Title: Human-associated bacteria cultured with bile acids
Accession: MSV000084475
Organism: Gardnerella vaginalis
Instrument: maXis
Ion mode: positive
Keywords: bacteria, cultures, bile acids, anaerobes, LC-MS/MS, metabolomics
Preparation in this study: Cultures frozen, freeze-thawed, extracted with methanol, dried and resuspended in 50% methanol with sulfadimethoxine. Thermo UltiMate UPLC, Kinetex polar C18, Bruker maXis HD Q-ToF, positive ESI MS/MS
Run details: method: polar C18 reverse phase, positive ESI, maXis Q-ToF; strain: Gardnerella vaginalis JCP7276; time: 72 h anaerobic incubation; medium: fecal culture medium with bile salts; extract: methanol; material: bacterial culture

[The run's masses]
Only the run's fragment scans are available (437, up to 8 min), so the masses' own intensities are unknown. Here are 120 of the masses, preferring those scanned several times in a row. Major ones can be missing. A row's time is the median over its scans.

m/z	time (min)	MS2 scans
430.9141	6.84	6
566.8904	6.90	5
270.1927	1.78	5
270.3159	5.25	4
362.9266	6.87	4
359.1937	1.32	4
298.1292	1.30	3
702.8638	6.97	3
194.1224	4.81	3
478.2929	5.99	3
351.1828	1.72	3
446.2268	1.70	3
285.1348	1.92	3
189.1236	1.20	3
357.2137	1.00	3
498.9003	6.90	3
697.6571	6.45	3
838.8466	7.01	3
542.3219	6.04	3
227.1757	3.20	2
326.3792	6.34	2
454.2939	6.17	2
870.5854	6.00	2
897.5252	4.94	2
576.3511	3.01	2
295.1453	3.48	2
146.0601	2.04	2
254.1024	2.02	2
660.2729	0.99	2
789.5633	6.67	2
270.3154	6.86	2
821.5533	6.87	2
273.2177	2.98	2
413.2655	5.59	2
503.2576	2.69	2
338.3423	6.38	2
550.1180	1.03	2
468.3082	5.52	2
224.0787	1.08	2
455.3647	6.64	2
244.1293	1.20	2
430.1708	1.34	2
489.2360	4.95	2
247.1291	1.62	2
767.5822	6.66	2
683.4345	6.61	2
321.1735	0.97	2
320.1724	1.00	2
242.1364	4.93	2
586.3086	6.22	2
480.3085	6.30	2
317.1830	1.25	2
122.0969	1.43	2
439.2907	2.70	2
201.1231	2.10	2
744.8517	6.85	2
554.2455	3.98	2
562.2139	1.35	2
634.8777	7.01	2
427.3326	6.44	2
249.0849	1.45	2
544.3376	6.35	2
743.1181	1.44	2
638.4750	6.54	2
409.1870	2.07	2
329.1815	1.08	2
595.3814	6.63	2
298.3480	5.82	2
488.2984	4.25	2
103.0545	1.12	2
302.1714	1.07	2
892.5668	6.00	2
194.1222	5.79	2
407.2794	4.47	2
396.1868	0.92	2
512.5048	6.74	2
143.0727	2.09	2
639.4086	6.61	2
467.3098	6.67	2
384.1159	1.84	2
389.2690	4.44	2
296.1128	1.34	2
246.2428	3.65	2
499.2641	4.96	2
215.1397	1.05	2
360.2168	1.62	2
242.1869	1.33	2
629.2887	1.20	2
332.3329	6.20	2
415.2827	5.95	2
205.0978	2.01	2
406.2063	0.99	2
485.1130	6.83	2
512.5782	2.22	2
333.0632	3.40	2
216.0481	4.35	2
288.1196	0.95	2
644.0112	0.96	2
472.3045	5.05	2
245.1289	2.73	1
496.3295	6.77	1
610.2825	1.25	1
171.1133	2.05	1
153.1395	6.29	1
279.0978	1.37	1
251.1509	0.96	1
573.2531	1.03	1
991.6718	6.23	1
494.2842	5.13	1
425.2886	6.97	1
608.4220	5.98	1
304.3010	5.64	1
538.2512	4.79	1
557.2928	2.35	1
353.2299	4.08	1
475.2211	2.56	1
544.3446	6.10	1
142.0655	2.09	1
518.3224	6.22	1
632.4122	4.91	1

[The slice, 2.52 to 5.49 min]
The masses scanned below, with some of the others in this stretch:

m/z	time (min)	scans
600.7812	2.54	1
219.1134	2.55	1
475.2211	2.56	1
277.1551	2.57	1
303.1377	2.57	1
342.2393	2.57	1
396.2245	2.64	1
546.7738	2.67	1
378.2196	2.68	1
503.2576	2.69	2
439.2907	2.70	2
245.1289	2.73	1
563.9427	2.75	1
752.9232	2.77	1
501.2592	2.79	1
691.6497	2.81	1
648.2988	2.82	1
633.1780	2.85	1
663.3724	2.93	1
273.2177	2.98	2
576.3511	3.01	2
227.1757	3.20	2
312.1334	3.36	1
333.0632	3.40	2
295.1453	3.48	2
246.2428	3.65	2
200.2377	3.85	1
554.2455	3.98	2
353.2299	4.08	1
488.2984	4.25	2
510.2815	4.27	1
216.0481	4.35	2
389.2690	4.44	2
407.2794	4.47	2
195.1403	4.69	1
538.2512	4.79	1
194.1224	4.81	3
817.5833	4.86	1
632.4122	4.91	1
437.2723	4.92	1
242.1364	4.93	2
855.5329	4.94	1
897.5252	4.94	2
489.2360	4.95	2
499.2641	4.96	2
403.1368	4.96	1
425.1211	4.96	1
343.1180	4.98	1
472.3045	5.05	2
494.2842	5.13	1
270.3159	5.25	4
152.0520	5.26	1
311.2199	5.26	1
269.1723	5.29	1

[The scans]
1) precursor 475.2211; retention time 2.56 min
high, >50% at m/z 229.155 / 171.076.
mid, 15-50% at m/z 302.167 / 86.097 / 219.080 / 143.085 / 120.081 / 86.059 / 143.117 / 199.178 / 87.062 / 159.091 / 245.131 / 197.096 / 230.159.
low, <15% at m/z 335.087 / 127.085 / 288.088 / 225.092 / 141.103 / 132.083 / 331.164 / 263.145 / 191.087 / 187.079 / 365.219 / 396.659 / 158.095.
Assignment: Likely formula C20H34N4O7S ([M+H]+, ion C20H35N4O7S+). This scan alone may not settle the call.
Peak assignments: 365.219 C18H29N4O4+ | 288.088 C7H18N3O7S+ | 263.145 C14H21N3S+• | 229.155 C11H21N2O3+ | 225.092 C15H13O2+ | 191.087 C15H11+ | 187.079 C9H15O2S+ | 171.076 C7H11N2O3+ | 159.091 C10H11N2+ | 143.085 C11H11+ | 141.103 C7H13N2O+ | 132.083 C6H14NS+ | 120.081 C8H10N+ | 86.097 C5H12N+
Chance of each structure for C20H34N4O7S [M+H]+: 8% CCC(C)C(NC(=O)C1CCCN1C(=O)C(CCSC)NC(=O)C(N)CC(=O)O)C(=O)O (in silico) | 3% CSCCC(NC(=O)C(N)CC(=O)O)C(=O)N1CCCC1C(=O)NC(CC(C)C)C(=O)O (in silico) | 89% other

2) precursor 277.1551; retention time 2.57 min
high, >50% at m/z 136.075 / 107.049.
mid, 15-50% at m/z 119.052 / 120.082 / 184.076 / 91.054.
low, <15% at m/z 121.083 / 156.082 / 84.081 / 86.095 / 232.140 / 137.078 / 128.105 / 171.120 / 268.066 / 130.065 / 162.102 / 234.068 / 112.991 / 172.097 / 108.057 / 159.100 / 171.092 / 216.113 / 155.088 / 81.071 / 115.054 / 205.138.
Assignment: [M+H]+ of C15H20N2O3; a weak lead is Cyclo(Tyr-Leu), CC(C)CC1NC(=O)C(Cc2ccc(O)cc2)NC1=O or something close to it. Class: Carboxylic acids and derivatives.
Peak assignments: 184.076 C12H10NO+ | 172.097 C8H14NO3+ | 171.092 C11H11N2+ | 136.075 C8H10NO+ | 130.065 C9H8N+ | 120.082 C8H10N+ | 115.054 C9H7+ | 107.049 C7H7O+ | 91.054 C7H7+ | 84.081 C5H10N+
Chance of each structure for C15H20N2O3 [M+H]+: 36% Cyclo(Tyr-Leu), CC(C)CC1NC(=O)C(Cc2ccc(O)cc2)NC1=O | 8% CCC(C)C1NC(=O)C(Cc2ccc(O)cc2)NC1=O | 56% other

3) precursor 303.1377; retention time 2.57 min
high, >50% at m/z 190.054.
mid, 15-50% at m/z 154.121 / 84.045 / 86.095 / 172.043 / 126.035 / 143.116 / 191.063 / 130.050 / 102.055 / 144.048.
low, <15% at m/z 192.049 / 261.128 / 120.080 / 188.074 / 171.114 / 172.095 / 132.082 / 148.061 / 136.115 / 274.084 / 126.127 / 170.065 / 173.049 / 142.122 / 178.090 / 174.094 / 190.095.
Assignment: Likely formula C13H22N2O4S ([M+H]+, ion C13H23N2O4S+).
Peak assignments: 261.128 C11H21N2O3S+ | 192.049 C10H10NOS+ | 190.054 C7H12NO3S+ | 188.074 C8H14NO2S+ | 178.090 C7H16NO2S+ | 174.094 C8H16NOS+ | 172.043 C7H10NO2S+ | 148.061 C5H10NO4+ | 144.048 C6H10NOS+ | 142.122 C8H16NO+ | 130.050 C5H8NO3+ | 120.080 C8H10N+ | 102.055 C4H8NO2+ | 84.045 C4H6NO+
Chance of each structure for C13H22N2O4S [M+H]+: 10% CC(SCCC(NC=O)C(=O)O)C(=O)NC1CCCC1 | 90% other

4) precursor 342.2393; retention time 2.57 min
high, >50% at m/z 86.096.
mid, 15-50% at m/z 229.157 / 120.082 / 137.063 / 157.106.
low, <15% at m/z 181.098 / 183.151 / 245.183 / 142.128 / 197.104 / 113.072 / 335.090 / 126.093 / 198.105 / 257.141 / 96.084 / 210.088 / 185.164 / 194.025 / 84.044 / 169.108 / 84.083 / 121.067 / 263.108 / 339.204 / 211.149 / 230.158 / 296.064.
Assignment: Likely formula C17H31N3O4 ([M+H]+, ion C17H32N3O4+). Class: Carboxylic acids and derivatives.
Peak assignments: 229.157 C14H19N3+• | 211.149 C16H19+ | 185.164 C10H21N2O+ | 181.098 C9H13N2O2+ | 113.072 C5H9N2O+ | 86.096 C5H12N+ | 84.044 C4H6NO+
Chance of each structure for C17H31N3O4 [M+H]+: 10% diprotin A, CCC(C)C(N)C(=O)N1CCCC1C(=O)NC(C(=O)O)C(C)CC | 7% Leu-Pro-Ile, CCC(C)C(NC(=O)C1CCCN1C(=O)C(N)CC(C)C)C(=O)O | 3% Leu-Pro-Leu, CC(C)CC(N)C(=O)N1CCCC1C(=O)NC(CC(C)C)C(=O)O | 80% other

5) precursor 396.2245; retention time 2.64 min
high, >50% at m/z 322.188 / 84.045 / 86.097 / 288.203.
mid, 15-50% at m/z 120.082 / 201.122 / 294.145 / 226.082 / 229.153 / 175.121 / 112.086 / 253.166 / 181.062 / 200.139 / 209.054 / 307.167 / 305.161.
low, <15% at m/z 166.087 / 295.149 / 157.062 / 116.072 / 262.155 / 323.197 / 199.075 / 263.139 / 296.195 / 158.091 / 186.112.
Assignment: Mass differences fit C3H9NO2 to 305.161. Fragments with one fitting formula: 166.087 C9H12NO2+, 86.097 C5H12N+, 84.045 C4H6NO+.

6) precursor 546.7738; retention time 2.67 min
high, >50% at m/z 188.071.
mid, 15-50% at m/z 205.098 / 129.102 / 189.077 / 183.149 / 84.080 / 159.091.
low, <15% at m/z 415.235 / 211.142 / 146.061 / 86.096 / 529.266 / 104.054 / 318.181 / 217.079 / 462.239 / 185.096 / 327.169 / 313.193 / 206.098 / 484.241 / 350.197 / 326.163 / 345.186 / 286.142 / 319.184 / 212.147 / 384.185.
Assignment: Fragments with one fitting formula: 159.091 C10H11N2+, 84.080 C5H10N+.

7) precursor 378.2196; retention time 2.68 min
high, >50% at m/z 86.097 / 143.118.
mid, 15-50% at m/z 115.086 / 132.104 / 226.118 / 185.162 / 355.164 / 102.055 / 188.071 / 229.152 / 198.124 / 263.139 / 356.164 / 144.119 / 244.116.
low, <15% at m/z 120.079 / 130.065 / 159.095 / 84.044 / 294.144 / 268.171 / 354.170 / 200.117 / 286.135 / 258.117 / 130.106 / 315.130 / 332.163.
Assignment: Fragments with one fitting formula: 143.118 C7H15N2O+, 130.065 C9H8N+, 115.086 C5H11N2O+, 102.055 C4H8NO2+, 86.097 C5H12N+, 84.044 C4H6NO+.

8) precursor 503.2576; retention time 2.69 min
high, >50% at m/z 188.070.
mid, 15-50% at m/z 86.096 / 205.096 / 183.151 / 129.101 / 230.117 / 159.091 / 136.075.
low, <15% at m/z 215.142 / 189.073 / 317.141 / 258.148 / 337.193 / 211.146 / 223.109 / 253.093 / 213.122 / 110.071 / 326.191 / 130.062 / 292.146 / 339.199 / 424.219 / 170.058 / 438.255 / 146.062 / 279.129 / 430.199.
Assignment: Fragments with one fitting formula: 159.091 C10H11N2+, 110.071 C5H8N3+, 86.096 C5H12N+.

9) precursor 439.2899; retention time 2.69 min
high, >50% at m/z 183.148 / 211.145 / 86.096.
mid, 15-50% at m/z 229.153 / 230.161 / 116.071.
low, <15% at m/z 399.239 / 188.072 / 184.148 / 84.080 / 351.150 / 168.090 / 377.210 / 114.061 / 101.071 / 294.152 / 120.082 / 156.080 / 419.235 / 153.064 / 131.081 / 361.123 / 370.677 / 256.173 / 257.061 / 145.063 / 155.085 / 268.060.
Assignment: Composition C22H39N4O5+; not identified further. This scan alone may not settle the call.

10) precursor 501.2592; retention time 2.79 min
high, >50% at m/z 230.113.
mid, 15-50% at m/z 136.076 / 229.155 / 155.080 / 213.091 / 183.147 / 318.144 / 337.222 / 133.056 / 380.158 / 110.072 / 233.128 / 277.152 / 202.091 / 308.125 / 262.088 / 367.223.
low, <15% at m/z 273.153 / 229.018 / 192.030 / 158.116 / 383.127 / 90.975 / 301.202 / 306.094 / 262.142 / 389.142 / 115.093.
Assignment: Fragments with one fitting formula: 136.076 C8H10NO+.

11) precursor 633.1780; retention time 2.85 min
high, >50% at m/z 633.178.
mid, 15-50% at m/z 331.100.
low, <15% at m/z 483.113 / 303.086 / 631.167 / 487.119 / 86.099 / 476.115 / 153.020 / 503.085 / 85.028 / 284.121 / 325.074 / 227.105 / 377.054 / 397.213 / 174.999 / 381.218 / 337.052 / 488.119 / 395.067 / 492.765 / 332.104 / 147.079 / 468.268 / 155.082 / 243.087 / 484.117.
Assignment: [M+Na]+ of C28H34O15; probably Hesperidin, COc1ccc(C2CC(=O)c3c(O)cc(OC4OC(COC5OC(C)C(O)C(O)C5O)C(O)C(O)C4O)cc3O2)cc1O or a near isomer. Class: Flavonoids.
Peak assignments: 633.178 precursor | 337.052 C13H14NaO9+ | 331.100 C12H20NaO9+ | 325.074 C9H18NaO11+ | 284.121 C21H16O+• | 243.087 C11H15O6+ | 227.105 C13H16NaO2+ | 85.028 C4H5O2+
Chance of each structure for C28H34O15 [M+Na]+: 29% Hesperidin, COc1ccc(C2CC(=O)c3c(O)cc(OC4OC(COC5OC(C)C(O)C(O)C5O)C(O)C(O)C4O)cc3O2)cc1O | 10% Neohesperidin, COc1ccc(C2CC(=O)c3c(O)cc(OC4OC(CO)C(O)C(O)C4OC4OC(C)C(O)C(O)C4O)cc3O2)cc1O | 4% COc1cc(C2CC(=O)c3c(O)cc(OC4OC(CO)C(O)C(O)C4OC4OC(C)C(O)C(O)C4O)cc3O2)ccc1O | 57% other

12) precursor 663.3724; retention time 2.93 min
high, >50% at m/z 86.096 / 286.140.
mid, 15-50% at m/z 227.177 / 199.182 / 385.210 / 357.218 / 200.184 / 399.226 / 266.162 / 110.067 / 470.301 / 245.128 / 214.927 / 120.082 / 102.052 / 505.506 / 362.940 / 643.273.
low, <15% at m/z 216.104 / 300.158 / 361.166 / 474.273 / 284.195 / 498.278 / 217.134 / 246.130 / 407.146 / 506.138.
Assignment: Likely formula C32H50N6O9 ([M+H]+, ion C32H51N6O9+). This scan alone may not settle the call.
Peak assignments: 498.278 C22H38N6O7+• | 474.273 C24H36N5O5+ | 470.301 C27H40N3O4+ | 407.146 C19H23N2O8+ | 357.218 C21H29N2O3+ | 286.140 C12H20N3O5+ | 284.195 C12H24N6O2+• | 266.162 C12H20N5O2+ | 245.128 C14H17N2O2+ | 227.177 C12H23N2O2+ | 217.134 C13H17N2O+ | 199.182 C11H23N2O+ | 120.082 C8H10N+ | 86.096 C5H12N+

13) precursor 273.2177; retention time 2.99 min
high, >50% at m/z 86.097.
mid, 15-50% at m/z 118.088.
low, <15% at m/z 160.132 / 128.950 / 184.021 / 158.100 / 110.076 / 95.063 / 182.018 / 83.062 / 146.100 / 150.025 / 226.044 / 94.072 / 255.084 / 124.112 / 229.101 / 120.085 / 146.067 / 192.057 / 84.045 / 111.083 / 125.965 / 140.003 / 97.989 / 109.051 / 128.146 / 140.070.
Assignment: Tentative composition C14H29N2O3+. Class: Carboxylic acids and derivatives.
Peak assignments: 124.112 C8H14N+ | 86.097 C5H12N+ | 84.045 C4H6NO+

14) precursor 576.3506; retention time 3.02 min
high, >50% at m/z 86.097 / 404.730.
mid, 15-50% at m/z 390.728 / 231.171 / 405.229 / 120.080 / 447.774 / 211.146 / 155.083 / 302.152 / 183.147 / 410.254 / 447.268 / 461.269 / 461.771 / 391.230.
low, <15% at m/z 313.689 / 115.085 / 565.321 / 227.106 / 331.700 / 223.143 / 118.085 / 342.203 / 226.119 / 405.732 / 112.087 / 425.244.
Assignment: Fragments with one fitting formula: 120.080 C8H10N+, 112.087 C5H10N3+, 86.097 C5H12N+.

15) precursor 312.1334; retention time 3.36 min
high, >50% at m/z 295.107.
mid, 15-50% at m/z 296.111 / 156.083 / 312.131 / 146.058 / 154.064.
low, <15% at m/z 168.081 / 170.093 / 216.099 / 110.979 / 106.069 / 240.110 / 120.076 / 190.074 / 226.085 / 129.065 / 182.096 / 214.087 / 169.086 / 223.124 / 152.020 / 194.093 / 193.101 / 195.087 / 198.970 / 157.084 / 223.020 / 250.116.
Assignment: Likely formula C17H17N3O3 ([M+H]+, ion C17H18N3O3+). This scan alone may not settle the call.
Peak assignments: 312.131 precursor | 295.107 C17H15N2O3+ | 223.124 C15H15N2+ | 214.087 C13H12NO2+ | 194.093 C9H12N3O2+ | 193.101 C15H13+ | 182.096 C13H12N+ | 170.093 C7H12N3O2+ | 169.086 C9H13O3+ | 168.081 C12H10N+ | 154.064 C11H8N+ | 129.065 C5H9N2O2+ | 120.076 C3H10N3O2+

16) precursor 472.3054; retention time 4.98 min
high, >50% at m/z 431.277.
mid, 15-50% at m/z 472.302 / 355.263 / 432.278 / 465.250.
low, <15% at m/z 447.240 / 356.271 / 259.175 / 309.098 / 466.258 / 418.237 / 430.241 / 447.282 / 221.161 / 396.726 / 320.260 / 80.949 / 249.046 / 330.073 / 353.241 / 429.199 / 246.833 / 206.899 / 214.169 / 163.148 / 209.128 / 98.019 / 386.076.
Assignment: [M+Na]+ of C26H43NO5; probably glycodeoxycholic acid, CC(CCC(=O)NCC(=O)O)C1CCC2C3CCC4CC(O)CCC4(C)C3CC(O)C12C or a near isomer. This scan alone may not settle the call.
Peak assignments: 472.302 precursor | 431.277 C24H40NaO5+ | 355.263 C24H35O2+ | 163.148 C12H19+
Chance of each structure for C26H43NO5 [M+Na]+: 28% glycodeoxycholic acid, CC(CCC(=O)NCC(=O)O)C1CCC2C3CCC4CC(O)CCC4(C)C3CC(O)C12C | 4% Glycohyodeoxycholic acid, CC(CCC(=O)NCC(=O)O)C1CCC2C3CC(O)C4CC(O)CCC4(C)C3CCC12C | 4% CC(CCC(=O)O)C1CCC2C3CCC4CC(OC(=O)CN)CCC4(C)C3CC(O)C12C | 64% other

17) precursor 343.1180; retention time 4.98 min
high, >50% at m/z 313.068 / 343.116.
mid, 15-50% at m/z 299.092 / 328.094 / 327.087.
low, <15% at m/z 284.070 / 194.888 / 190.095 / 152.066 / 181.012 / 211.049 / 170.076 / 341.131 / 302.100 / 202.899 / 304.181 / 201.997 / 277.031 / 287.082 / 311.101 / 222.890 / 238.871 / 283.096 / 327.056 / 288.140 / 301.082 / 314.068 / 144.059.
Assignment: Likely formula C19H18O6 ([M+H]+, ion C19H19O6+).

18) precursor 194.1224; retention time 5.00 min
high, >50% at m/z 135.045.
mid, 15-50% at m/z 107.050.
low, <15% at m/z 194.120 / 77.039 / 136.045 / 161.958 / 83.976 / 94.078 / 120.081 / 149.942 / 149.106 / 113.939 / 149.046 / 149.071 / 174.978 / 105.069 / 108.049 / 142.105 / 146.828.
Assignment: Not annotated.

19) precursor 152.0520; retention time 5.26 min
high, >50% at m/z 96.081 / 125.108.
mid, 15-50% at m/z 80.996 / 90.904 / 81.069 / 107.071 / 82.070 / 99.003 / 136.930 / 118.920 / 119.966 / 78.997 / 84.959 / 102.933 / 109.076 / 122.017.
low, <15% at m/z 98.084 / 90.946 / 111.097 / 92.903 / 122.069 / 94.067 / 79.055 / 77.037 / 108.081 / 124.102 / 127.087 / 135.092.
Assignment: Fragments with one fitting formula: 107.071 C4H11O3+.

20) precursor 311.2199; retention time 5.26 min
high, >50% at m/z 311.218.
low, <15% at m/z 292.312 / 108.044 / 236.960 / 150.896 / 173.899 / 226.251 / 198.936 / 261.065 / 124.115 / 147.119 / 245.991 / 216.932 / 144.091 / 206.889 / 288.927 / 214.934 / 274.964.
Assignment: Tentative composition C16H32NaO4+. This ion alone may not settle the call.

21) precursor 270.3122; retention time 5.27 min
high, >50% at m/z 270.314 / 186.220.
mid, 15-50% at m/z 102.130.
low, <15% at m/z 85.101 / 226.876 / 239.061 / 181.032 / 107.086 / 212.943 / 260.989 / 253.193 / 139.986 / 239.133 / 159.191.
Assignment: Unknown.

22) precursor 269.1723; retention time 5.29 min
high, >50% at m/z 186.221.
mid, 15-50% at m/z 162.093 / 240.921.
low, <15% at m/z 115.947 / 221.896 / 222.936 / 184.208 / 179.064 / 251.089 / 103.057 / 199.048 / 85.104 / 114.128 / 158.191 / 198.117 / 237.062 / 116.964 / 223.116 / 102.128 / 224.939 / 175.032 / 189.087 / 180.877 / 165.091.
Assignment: Fragments with one fitting formula: 114.128 C7H16N+, 102.128 C6H16N+.

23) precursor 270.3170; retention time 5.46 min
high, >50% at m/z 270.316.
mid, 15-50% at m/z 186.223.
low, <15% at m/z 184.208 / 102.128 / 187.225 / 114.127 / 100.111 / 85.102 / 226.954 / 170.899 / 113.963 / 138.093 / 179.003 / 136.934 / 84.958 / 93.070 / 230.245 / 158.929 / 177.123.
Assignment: Composition C18H40N+; not identified further. This scan alone may not settle the call.

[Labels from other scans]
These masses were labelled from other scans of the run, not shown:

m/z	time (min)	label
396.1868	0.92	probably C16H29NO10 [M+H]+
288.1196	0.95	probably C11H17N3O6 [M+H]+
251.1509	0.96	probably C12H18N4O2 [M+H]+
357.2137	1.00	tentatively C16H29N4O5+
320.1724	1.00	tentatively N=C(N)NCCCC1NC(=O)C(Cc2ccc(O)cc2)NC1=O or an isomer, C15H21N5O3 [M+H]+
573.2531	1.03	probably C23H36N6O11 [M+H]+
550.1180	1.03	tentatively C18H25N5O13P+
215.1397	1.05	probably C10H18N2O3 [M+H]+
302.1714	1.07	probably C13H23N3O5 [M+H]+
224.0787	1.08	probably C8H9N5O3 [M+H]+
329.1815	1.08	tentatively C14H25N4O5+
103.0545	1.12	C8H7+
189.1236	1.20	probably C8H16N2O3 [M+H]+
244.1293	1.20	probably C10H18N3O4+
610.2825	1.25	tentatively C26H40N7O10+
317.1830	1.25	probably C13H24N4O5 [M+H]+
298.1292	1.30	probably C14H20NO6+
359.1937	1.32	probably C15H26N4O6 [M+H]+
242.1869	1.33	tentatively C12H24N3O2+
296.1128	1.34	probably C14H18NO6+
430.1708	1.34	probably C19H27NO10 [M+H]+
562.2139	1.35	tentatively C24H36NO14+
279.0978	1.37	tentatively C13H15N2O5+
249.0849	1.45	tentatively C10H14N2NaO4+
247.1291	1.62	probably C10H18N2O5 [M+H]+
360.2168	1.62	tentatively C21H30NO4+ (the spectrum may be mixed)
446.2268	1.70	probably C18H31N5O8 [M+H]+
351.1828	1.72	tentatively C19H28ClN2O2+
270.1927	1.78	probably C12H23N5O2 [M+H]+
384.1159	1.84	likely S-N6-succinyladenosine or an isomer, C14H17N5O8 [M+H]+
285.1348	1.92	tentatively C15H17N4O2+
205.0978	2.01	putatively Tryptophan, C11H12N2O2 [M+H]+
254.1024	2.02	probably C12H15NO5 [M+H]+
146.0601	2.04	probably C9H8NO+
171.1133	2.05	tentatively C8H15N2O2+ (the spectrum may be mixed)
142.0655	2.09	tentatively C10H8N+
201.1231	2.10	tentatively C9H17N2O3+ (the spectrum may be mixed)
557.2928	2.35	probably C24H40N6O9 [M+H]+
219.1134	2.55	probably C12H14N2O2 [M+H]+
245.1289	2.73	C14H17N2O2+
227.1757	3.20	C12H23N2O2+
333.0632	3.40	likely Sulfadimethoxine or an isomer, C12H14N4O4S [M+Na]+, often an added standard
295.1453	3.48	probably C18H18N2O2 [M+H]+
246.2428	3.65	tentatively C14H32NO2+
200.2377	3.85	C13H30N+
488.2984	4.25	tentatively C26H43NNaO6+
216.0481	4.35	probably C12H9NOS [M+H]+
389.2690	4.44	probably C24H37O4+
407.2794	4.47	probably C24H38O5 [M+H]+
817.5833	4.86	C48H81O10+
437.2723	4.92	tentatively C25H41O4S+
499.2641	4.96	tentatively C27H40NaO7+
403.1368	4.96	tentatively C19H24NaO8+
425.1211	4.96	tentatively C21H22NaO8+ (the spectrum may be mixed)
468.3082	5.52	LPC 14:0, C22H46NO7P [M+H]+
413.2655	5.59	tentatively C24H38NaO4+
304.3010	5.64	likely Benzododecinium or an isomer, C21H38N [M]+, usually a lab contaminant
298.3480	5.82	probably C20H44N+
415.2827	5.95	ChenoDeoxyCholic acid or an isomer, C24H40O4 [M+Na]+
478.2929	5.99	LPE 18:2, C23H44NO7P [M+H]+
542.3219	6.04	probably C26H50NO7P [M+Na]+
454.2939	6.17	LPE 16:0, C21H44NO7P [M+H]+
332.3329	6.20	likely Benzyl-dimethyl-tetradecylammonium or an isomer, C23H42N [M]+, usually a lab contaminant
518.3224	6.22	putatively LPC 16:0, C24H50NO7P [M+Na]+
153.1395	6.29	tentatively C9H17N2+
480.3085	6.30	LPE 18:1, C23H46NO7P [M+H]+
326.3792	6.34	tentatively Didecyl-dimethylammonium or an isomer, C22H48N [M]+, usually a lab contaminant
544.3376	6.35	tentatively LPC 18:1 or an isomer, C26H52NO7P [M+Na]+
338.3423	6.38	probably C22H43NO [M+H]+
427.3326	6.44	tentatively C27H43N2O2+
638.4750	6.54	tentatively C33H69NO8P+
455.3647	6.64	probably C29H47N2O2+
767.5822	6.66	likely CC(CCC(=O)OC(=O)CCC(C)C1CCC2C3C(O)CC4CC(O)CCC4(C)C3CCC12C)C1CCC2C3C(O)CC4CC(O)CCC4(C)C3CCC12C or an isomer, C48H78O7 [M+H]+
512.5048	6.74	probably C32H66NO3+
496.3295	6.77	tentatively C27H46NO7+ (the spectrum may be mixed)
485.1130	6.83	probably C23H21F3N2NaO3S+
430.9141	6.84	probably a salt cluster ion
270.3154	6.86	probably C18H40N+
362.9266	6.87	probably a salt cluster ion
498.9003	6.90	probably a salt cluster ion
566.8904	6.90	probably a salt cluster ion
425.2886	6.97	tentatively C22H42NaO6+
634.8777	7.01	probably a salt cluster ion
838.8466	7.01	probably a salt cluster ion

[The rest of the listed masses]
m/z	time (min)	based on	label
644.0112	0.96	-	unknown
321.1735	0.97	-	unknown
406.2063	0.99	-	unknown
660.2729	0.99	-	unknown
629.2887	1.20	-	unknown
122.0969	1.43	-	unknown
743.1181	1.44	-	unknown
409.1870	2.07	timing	probably [2M+H]+ of the molecule that gives 205.0978 (putatively Tryptophan)
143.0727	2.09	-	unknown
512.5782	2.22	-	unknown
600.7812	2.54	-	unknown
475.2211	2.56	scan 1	probably C20H34N4O7S [M+H]+
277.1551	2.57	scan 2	tentatively Cyclo(Tyr-Leu) or an isomer, C15H20N2O3 [M+H]+
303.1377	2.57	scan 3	probably C13H22N2O4S [M+H]+
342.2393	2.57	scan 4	probably C17H31N3O4 [M+H]+
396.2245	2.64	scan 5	unknown
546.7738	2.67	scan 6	unknown
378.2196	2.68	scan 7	unknown
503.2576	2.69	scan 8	unknown
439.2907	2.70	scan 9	probably C22H39N4O5+
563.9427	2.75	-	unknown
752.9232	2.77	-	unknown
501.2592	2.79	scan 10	unknown
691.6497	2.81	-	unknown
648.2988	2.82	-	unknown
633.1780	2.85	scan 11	likely Hesperidin or an isomer, C28H34O15 [M+Na]+
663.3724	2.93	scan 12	probably C32H50N6O9 [M+H]+
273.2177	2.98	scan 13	tentatively C14H29N2O3+
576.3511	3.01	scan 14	unknown
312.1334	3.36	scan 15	probably C17H17N3O3 [M+H]+
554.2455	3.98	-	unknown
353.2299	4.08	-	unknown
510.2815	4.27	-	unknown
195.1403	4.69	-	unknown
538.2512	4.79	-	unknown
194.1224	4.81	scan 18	unknown
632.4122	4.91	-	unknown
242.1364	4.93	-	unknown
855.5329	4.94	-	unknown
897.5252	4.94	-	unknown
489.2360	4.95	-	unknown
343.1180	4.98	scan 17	probably C19H18O6 [M+H]+
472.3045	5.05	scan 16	likely glycodeoxycholic acid or an isomer, C26H43NO5 [M+Na]+
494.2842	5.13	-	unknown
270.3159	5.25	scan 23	probably C18H40N+
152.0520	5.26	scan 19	unknown
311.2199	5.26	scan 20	tentatively C16H32NaO4+
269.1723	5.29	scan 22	unknown
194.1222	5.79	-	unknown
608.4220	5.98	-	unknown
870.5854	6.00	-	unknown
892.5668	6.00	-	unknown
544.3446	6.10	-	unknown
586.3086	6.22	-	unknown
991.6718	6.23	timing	probably [2M+H]+ of the molecule that gives 518.3224 (putatively LPC 16:0)
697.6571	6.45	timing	probably [2M+Na]+ of the molecule that gives 338.3423 (C22H43NO)
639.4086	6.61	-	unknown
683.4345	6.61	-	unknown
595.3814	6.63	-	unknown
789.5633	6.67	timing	probably [M+Na]+ of the molecule that gives 767.5822 (C48H78O7)
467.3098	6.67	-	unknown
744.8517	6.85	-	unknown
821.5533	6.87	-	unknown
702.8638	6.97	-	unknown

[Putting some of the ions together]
- At 2.01 min, 2 masses probably come from one molecule, putatively Tryptophan (C11H12N2O2): 205.0978 [M+H]+ and 409.1870 [2M+H]+.
- At 6.22 min, 2 masses probably come from one molecule, putatively LPC 16:0 (C24H50NO7P): 518.3224 [M+Na]+ and 991.6718 [2M+H]+.
- At 6.38 min, 2 masses probably come from one molecule, C22H43NO: 338.3423 [M+H]+ and 697.6571 [2M+Na]+.
- At 6.66 min, 2 masses probably come from one molecule, likely CC(CCC(=O)OC(=O)CCC(C)C1CCC2C3C(O)CC4CC(O)CCC4(C)C3CCC12C)C1CCC2C3C(O)CC4CC(O)CCC4(C)C3CCC12C or an isomer (C48H78O7): 767.5822 [M+H]+ and 789.5633 [M+Na]+.